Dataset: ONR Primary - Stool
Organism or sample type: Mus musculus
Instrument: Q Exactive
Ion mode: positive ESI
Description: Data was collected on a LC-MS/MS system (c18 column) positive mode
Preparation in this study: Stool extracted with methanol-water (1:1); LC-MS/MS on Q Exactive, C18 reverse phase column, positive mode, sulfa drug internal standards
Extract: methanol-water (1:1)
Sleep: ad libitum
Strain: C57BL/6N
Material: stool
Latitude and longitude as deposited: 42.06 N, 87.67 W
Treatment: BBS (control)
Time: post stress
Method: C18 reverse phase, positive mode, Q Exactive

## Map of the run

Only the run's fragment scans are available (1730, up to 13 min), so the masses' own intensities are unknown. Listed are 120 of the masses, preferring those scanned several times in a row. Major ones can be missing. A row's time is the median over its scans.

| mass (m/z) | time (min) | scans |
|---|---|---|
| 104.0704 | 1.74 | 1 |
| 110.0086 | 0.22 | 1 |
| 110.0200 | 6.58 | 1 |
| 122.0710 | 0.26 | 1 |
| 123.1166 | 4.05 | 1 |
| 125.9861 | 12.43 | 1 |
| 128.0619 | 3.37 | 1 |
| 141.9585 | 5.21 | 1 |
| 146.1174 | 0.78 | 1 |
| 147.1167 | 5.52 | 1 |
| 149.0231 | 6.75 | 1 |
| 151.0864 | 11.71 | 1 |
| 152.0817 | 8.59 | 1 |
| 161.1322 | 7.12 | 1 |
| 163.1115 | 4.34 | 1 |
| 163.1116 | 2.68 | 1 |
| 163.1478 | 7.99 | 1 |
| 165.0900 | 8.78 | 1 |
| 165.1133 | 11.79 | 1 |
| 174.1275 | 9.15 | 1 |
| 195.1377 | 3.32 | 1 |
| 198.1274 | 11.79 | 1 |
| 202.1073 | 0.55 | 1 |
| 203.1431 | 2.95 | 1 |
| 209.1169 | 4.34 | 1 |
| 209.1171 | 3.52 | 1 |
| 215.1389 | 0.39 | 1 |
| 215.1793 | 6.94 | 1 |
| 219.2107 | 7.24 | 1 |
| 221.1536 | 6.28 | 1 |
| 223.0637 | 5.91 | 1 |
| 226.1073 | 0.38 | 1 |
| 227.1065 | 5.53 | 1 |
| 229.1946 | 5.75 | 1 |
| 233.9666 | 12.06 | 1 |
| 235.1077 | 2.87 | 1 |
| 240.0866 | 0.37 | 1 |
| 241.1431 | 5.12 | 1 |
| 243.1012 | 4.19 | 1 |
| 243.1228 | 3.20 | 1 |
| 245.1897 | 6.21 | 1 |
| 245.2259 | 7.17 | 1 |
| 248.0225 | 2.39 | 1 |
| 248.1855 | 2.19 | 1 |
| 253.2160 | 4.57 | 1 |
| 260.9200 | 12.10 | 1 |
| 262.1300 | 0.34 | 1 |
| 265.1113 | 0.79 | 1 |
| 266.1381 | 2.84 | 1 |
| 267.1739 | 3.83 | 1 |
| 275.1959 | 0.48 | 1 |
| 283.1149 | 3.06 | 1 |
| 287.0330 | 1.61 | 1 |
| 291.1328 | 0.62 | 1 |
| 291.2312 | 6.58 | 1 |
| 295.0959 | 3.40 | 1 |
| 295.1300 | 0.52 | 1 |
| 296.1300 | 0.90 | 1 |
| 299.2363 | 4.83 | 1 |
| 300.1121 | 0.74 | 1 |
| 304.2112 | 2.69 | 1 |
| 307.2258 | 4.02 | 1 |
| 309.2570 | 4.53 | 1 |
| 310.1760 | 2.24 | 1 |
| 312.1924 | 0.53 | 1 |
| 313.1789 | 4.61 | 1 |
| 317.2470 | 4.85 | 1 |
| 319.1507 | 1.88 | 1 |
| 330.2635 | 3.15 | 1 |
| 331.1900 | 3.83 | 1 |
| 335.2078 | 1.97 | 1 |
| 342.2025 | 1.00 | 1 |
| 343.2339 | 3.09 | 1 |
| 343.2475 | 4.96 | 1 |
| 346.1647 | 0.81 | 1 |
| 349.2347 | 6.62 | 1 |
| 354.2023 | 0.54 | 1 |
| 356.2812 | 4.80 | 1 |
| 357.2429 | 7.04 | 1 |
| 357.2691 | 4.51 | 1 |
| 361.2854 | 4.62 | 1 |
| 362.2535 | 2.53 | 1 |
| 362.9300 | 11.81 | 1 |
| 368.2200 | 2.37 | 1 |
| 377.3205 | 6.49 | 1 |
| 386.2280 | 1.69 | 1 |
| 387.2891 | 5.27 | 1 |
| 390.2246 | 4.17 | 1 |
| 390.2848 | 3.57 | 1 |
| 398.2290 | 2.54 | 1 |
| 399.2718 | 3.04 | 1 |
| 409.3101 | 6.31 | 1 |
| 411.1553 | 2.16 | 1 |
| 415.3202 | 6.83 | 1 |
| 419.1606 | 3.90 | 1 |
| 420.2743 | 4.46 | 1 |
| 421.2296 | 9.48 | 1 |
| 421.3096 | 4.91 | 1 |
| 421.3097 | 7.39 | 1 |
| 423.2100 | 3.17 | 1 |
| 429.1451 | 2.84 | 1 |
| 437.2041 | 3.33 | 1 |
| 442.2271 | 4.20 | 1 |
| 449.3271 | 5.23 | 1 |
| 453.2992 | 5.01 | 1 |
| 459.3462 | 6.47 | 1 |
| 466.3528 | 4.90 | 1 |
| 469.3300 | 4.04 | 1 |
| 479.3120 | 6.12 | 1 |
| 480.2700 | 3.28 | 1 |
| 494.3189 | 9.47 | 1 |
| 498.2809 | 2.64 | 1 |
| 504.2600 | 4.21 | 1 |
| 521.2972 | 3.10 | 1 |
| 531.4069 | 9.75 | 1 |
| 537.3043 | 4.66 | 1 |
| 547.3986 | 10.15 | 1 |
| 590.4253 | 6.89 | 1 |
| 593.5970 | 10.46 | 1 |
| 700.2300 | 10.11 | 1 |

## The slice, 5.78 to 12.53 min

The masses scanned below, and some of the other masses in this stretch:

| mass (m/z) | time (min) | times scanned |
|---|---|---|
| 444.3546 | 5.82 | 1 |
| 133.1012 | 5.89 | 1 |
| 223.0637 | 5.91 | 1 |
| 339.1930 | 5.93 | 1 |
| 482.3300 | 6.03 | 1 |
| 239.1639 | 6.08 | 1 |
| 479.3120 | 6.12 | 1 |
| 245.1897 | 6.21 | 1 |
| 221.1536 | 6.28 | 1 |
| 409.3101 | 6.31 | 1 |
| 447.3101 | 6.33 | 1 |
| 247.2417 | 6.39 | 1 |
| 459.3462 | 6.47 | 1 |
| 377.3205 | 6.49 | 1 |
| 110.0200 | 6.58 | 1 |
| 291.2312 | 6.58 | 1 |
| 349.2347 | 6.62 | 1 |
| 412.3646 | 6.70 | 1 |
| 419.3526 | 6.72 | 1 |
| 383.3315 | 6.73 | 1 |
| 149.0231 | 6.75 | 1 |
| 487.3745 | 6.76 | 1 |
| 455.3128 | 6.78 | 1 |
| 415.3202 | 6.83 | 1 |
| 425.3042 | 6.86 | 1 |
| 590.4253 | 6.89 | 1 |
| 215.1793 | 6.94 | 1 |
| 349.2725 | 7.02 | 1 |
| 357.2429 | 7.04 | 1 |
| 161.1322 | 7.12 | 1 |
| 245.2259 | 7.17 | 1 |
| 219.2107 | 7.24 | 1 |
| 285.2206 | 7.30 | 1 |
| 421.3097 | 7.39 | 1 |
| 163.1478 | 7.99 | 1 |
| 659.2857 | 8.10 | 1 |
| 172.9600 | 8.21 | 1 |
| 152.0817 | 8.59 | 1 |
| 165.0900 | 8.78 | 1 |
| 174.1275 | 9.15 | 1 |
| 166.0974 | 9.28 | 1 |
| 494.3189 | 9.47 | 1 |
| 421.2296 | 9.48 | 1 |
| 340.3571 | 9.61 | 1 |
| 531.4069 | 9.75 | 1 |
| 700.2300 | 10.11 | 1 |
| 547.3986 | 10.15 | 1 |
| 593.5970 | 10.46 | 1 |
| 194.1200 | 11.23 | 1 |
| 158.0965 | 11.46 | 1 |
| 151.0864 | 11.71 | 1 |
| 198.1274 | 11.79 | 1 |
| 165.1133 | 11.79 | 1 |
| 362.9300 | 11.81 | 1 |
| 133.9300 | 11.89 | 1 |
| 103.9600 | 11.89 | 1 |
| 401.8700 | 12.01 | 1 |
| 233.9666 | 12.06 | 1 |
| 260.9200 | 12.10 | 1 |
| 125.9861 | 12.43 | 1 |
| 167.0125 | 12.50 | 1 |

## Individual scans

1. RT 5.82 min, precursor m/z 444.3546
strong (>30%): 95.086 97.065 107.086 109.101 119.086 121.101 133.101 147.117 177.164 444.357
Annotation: Composition C29H47O3+; not identified further. What was isolated is the M+1 isotope of that ion. Confidence 0.96.

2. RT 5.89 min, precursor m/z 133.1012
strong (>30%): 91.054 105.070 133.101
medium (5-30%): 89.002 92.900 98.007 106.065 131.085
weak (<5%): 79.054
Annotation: Likely formula C10H14O ([M+H-H2O]+, ion C10H13+). A better scan would help confirm this. Confidence 0.89.
Candidates for C10H14O [M+H-H2O]+, with the chance of each: 4-tert-Butylphenol, CC(C)(C)c1ccc(O)cc1 (12%) | p-Cymen-8-ol, Cc1ccc(C(C)(C)O)cc1 (4%) | Cuminyl alcohol, CC(C)c1ccc(CO)cc1 (3%) | something else (81%)
Peak assignments: 133.101 precursor | 105.070 C8H9+ loss of C2H4 | 91.054 C7H7+ loss of C3H6 | 79.054 C6H7+ loss of C4H6

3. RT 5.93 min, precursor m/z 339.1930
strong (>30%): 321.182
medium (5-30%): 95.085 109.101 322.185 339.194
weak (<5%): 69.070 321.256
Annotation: Tentatively CC(C)(O)c1ccc2c(c1)CCC1C(C)(C(=O)O)CCCC21C (C20H28O3, [M+Na]+). Confidence 0.51.
Candidates for C20H28O3 [M+Na]+, with the chance of each: CC(C)(O)c1ccc2c(c1)CCC1C(C)(C(=O)O)CCCC21C (51%) | CC(C)c1ccc2c(c1)C(O)CC1C(C)(C(=O)O)CCCC21C (10%) | CC(C)c1ccc2c(c1)CCC1C(C)(C(=O)O)CC(O)CC21C (3%) | something else (36%)
Peak assignments: 339.194 precursor | 321.182 C20H26NaO2+ loss of H2O | 109.101 C8H13+ | 95.085 C7H11+ | 69.070 C5H9+

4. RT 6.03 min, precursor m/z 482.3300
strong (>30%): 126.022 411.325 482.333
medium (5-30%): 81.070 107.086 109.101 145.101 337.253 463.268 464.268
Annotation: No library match. No formula scored well. Low-mass fragments fit 145.101 C11H13+, 109.101 C8H13+, 107.086 C8H11+, 81.070 C6H9+.

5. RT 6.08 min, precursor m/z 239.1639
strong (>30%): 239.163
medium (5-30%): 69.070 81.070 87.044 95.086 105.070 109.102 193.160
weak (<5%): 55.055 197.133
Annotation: Tentatively geranyl acetoacetate, CC(=O)CC(=O)OCC=C(C)CCC=C(C)C (C14H22O3, [M+H]+). Confidence 0.51.
Candidates for C14H22O3 [M+H]+, with the chance of each: geranyl acetoacetate, CC(=O)CC(=O)OCC=C(C)CCC=C(C)C (51%) | something else (49%)
Peak assignments: 239.163 precursor | 109.102 C8H13+ | 105.070 C8H9+ | 95.086 C7H11+ | 87.044 C4H7O2+ | 81.070 C6H9+ | 69.070 C5H9+ | 55.055 C4H7+

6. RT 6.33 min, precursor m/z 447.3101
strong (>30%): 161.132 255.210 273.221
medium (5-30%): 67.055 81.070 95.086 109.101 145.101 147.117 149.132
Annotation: Likely formula C27H42O5 ([M+H]+, ion C27H43O5+). Confidence 0.88.
Candidates for C27H42O5 [M+H]+, with the chance of each: CC1COC2(OC3CC4C5CCC6CC(O)CCC6(C)C5CCC4(C)C3C2C)C(O)C1=O (21%) | CC1C2C(CC3C4CCC5CC(O)CCC5(C)C4CCC32C)OC12CCC(C(=O)O)CO2 (in silico) (9%) | something else (70%)
Peak assignments: 273.221 C19H29O+ | 255.210 C19H27+ | 161.132 C12H17+ | 149.132 C11H17+ | 147.117 C11H15+ | 145.101 C11H13+ | 109.101 C8H13+ | 95.086 C7H11+ | 81.070 C6H9+ | 67.055 C5H7+

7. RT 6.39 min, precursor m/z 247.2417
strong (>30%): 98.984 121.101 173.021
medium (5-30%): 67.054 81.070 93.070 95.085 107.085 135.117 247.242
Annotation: Composition C18H31+; not identified further.

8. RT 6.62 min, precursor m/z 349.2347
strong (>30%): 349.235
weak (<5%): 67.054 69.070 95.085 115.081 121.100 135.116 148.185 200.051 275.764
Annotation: Best ion formula, uncertain: C19H34NaO4+. Another ion of the same compound would help confirm this.

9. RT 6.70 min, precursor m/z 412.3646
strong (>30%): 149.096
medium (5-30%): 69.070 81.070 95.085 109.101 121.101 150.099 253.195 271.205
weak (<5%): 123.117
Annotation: Best ion formula, uncertain: C29H47O+. What was isolated is the M+1 isotope of that ion. Confidence 0.79.

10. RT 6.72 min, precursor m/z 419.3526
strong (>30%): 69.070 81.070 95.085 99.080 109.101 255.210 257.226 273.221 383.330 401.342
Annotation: Likely formula C27H46O3 ([M+H]+, ion C27H47O3+). Confidence 0.83. Class: Steroids and steroid derivatives.
Peak assignments: 401.342 C27H45O2+ loss of H2O | 383.330 C27H43O+ loss of 2 H2O | 273.221 C19H29O+ | 257.226 C19H29+ | 109.101 C8H13+ | 99.080 C6H11O+ | 95.085 C7H11+ | 81.070 C6H9+ | 69.070 C5H9+

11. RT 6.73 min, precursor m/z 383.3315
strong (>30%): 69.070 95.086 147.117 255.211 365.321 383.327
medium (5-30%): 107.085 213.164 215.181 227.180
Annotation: Appears at about the same time as scan 10, and the two masses fit one molecule, C27H46O3, as [M+H]+ there and [M+H-2H2O]+ here. Without that clue: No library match. No formula scored well. Neutral losses: H2O to 365.321. Low-mass fragments fit 147.117 C11H15+, 107.085 C8H11+, 95.086 C7H11+, 69.070 C5H9+.

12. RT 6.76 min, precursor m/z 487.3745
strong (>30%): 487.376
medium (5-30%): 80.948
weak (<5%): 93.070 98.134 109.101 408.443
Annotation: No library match. No formula scored well. Low-mass fragments fit 109.101 C8H13+, 93.070 C7H9+.

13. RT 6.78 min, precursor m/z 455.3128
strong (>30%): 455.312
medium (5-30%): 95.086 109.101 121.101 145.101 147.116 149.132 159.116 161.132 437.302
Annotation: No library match. Candidate ion formulas, none certain: C22H48O7P+, score 0.71; C27H44NaO4+, score 0.16. If right, neutral C22H47O7P, [M+H]+. Under C22H48O7P+: assigned ions: 437.302 C22H46O6P+, 161.132 C12H17+, 159.116 C12H15+, 149.132 C11H17+, 147.116 C11H15+, 145.101 C11H13+, 121.101 C9H13+, 109.101 C8H13+, 95.086 C7H11+. Neutral losses: H2O to 437.302.

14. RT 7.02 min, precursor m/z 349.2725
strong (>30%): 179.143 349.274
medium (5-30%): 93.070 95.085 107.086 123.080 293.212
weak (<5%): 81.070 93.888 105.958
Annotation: Likely formula C22H36O3 ([M+H]+, ion C22H37O3+). Confidence 0.81.
Candidates for C22H36O3 [M+H]+, with the chance of each: 12,15-Epoxy-13,14-dimethyleicosa-10,12,14-trienoic acid, CCCCCc1oc(C=CCCCCCCCCC(=O)O)c(C)c1C (34%) | something else (66%)
Peak assignments: 349.274 precursor | 293.212 C18H29O3+ loss of C4H8 | 179.143 C12H19O+ | 123.080 C8H11O+ | 107.086 C8H11+ | 95.085 C7H11+ | 93.070 C7H9+ | 81.070 C6H9+

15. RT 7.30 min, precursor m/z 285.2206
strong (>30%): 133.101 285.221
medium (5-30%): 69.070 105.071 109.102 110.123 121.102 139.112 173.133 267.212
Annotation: Likely formula C20H28O ([M+H]+, ion C20H29O+). Confidence 0.80. Class: Prenol lipids.
Candidates for C20H28O [M+H]+, with the chance of each: 3,4-didehydro retinol, CC(C=CC1=C(C)C=CCC1(C)C)=CC=CC(C)=CCO (32%) | C=CC(C)=CC=CC(C)=CC=C1C(C)=CC(O)CC1(C)C (8%) | something else (60%)
Peak assignments: 285.221 precursor | 173.133 C13H17+ | 139.112 C9H15O+ | 133.101 C10H13+ | 121.102 C9H13+ | 109.102 C8H13+ | 69.070 C5H9+

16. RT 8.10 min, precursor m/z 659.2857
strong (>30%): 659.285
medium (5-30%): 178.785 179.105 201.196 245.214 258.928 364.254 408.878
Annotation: Best ion formula, uncertain: C33H50NaO8P2+. Another ion of the same compound would help confirm this.

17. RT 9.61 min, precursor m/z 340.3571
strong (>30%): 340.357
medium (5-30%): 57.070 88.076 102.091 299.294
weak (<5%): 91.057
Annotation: Composition C22H46NO+; not identified further. Confidence 0.97. Class: Fatty Acyls. A better scan would help confirm this.
Peak assignments: 340.357 precursor | 102.091 C5H12NO+ | 88.076 C4H10NO+ | 57.070 C4H9+

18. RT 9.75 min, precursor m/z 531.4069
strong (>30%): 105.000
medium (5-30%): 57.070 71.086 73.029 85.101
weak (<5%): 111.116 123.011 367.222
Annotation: Likely CCCCCCCCCCCCOC(=O)CCSCCC(=O)OCCCCCCC(O)CCCCC or a close isomer (C30H58O5S, [M+H]+). Confidence 0.85. Class: Carboxylic acids and derivatives.
Peak assignments: 123.011 C3H7O3S+ | 111.116 C8H15+ | 105.000 C3H5O2S+ | 85.101 C6H13+ | 73.029 C3H5O2+ | 71.086 C5H11+ | 57.070 C4H9+

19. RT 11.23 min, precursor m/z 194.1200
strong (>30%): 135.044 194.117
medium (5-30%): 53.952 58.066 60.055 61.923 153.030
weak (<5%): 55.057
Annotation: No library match. No formula scored well. Low-mass fragments fit 58.066 C3H8N+.

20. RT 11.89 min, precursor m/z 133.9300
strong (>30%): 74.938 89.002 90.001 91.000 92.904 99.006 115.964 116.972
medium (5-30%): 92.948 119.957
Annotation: Likely inorganic or metal-containing ion. Confidence 0.80.

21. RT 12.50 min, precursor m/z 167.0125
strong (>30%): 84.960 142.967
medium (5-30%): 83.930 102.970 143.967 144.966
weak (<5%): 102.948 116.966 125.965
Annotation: Likely inorganic or metal-containing ion. Confidence 0.80.

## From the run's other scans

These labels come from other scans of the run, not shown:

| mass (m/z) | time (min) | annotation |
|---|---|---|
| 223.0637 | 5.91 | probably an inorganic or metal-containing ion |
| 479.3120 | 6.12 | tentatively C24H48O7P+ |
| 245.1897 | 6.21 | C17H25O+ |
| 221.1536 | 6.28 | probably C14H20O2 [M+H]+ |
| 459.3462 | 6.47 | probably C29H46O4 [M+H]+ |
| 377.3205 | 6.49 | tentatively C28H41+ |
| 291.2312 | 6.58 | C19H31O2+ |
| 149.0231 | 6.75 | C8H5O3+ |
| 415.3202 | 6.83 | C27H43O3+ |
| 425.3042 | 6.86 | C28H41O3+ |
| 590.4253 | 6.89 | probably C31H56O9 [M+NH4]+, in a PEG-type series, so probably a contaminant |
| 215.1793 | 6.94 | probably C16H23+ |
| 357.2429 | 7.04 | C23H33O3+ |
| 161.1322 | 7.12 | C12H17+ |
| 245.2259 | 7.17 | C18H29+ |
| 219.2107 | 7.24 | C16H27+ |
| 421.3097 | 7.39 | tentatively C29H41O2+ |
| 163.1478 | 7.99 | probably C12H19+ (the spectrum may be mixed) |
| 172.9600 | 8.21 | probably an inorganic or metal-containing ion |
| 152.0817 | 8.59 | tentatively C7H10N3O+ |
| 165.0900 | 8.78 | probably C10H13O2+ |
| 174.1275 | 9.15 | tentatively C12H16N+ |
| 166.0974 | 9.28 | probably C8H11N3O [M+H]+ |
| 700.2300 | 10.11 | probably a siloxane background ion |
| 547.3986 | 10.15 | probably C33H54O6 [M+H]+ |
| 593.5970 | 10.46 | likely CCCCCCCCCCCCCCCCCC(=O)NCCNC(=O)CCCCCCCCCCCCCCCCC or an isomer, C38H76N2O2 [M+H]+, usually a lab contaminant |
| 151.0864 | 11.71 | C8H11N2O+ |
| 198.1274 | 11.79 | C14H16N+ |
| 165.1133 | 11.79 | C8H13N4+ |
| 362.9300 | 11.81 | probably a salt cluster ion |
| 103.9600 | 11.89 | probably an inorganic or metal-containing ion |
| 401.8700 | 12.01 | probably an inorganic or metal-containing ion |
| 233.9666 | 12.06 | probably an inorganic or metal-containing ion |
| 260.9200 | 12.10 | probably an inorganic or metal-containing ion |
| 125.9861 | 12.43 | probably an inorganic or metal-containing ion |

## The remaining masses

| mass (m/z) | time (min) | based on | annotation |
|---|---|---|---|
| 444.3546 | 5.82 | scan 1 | perhaps an isotope peak of C29H47O3+ |
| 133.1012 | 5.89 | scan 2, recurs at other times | probably C10H14O [M+H-H2O]+ (perhaps background, or a peak's tail) |
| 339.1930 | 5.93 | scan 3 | tentatively CC(C)(O)c1ccc2c(c1)CCC1C(C)(C(=O)O)CCCC21C, C20H28O3 [M+Na]+ |
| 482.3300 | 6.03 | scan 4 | unlabelled |
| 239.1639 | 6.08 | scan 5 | tentatively geranyl acetoacetate, C14H22O3 [M+H]+ |
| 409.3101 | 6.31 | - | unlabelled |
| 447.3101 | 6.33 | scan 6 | probably C27H42O5 [M+H]+ |
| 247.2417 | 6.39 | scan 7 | probably C18H31+ |
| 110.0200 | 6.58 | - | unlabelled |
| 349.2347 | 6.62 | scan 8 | tentatively C19H34NaO4+ |
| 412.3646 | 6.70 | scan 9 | perhaps an isotope peak of C29H47O+ |
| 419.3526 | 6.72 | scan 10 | probably C27H46O3 [M+H]+ |
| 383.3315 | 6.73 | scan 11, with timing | probably [M+H-2H2O]+ of the molecule that gives 419.3526 (C27H46O3) |
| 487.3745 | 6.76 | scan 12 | unlabelled |
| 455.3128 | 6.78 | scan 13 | unlabelled |
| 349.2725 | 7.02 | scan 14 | probably C22H36O3 [M+H]+ |
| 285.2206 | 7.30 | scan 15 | probably C20H28O [M+H]+ |
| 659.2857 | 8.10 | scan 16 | tentatively C33H50NaO8P2+ |
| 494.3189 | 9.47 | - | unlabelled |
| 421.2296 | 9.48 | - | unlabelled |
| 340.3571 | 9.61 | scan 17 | probably C22H46NO+ |
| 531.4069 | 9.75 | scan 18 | likely CCCCCCCCCCCCOC(=O)CCSCCC(=O)OCCCCCCC(O)CCCCC or an isomer, C30H58O5S [M+H]+, usually a lab contaminant |
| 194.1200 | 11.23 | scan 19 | unlabelled |
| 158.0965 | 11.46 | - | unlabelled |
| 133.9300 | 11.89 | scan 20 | probably an inorganic or metal-containing ion |
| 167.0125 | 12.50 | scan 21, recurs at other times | probably an inorganic or metal-containing ion (perhaps background, or a peak's tail) |

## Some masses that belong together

- At 6.72 min, 2 masses probably come from one molecule, C27H46O3: 419.3526 [M+H]+ and 383.3315 [M+H-2H2O]+.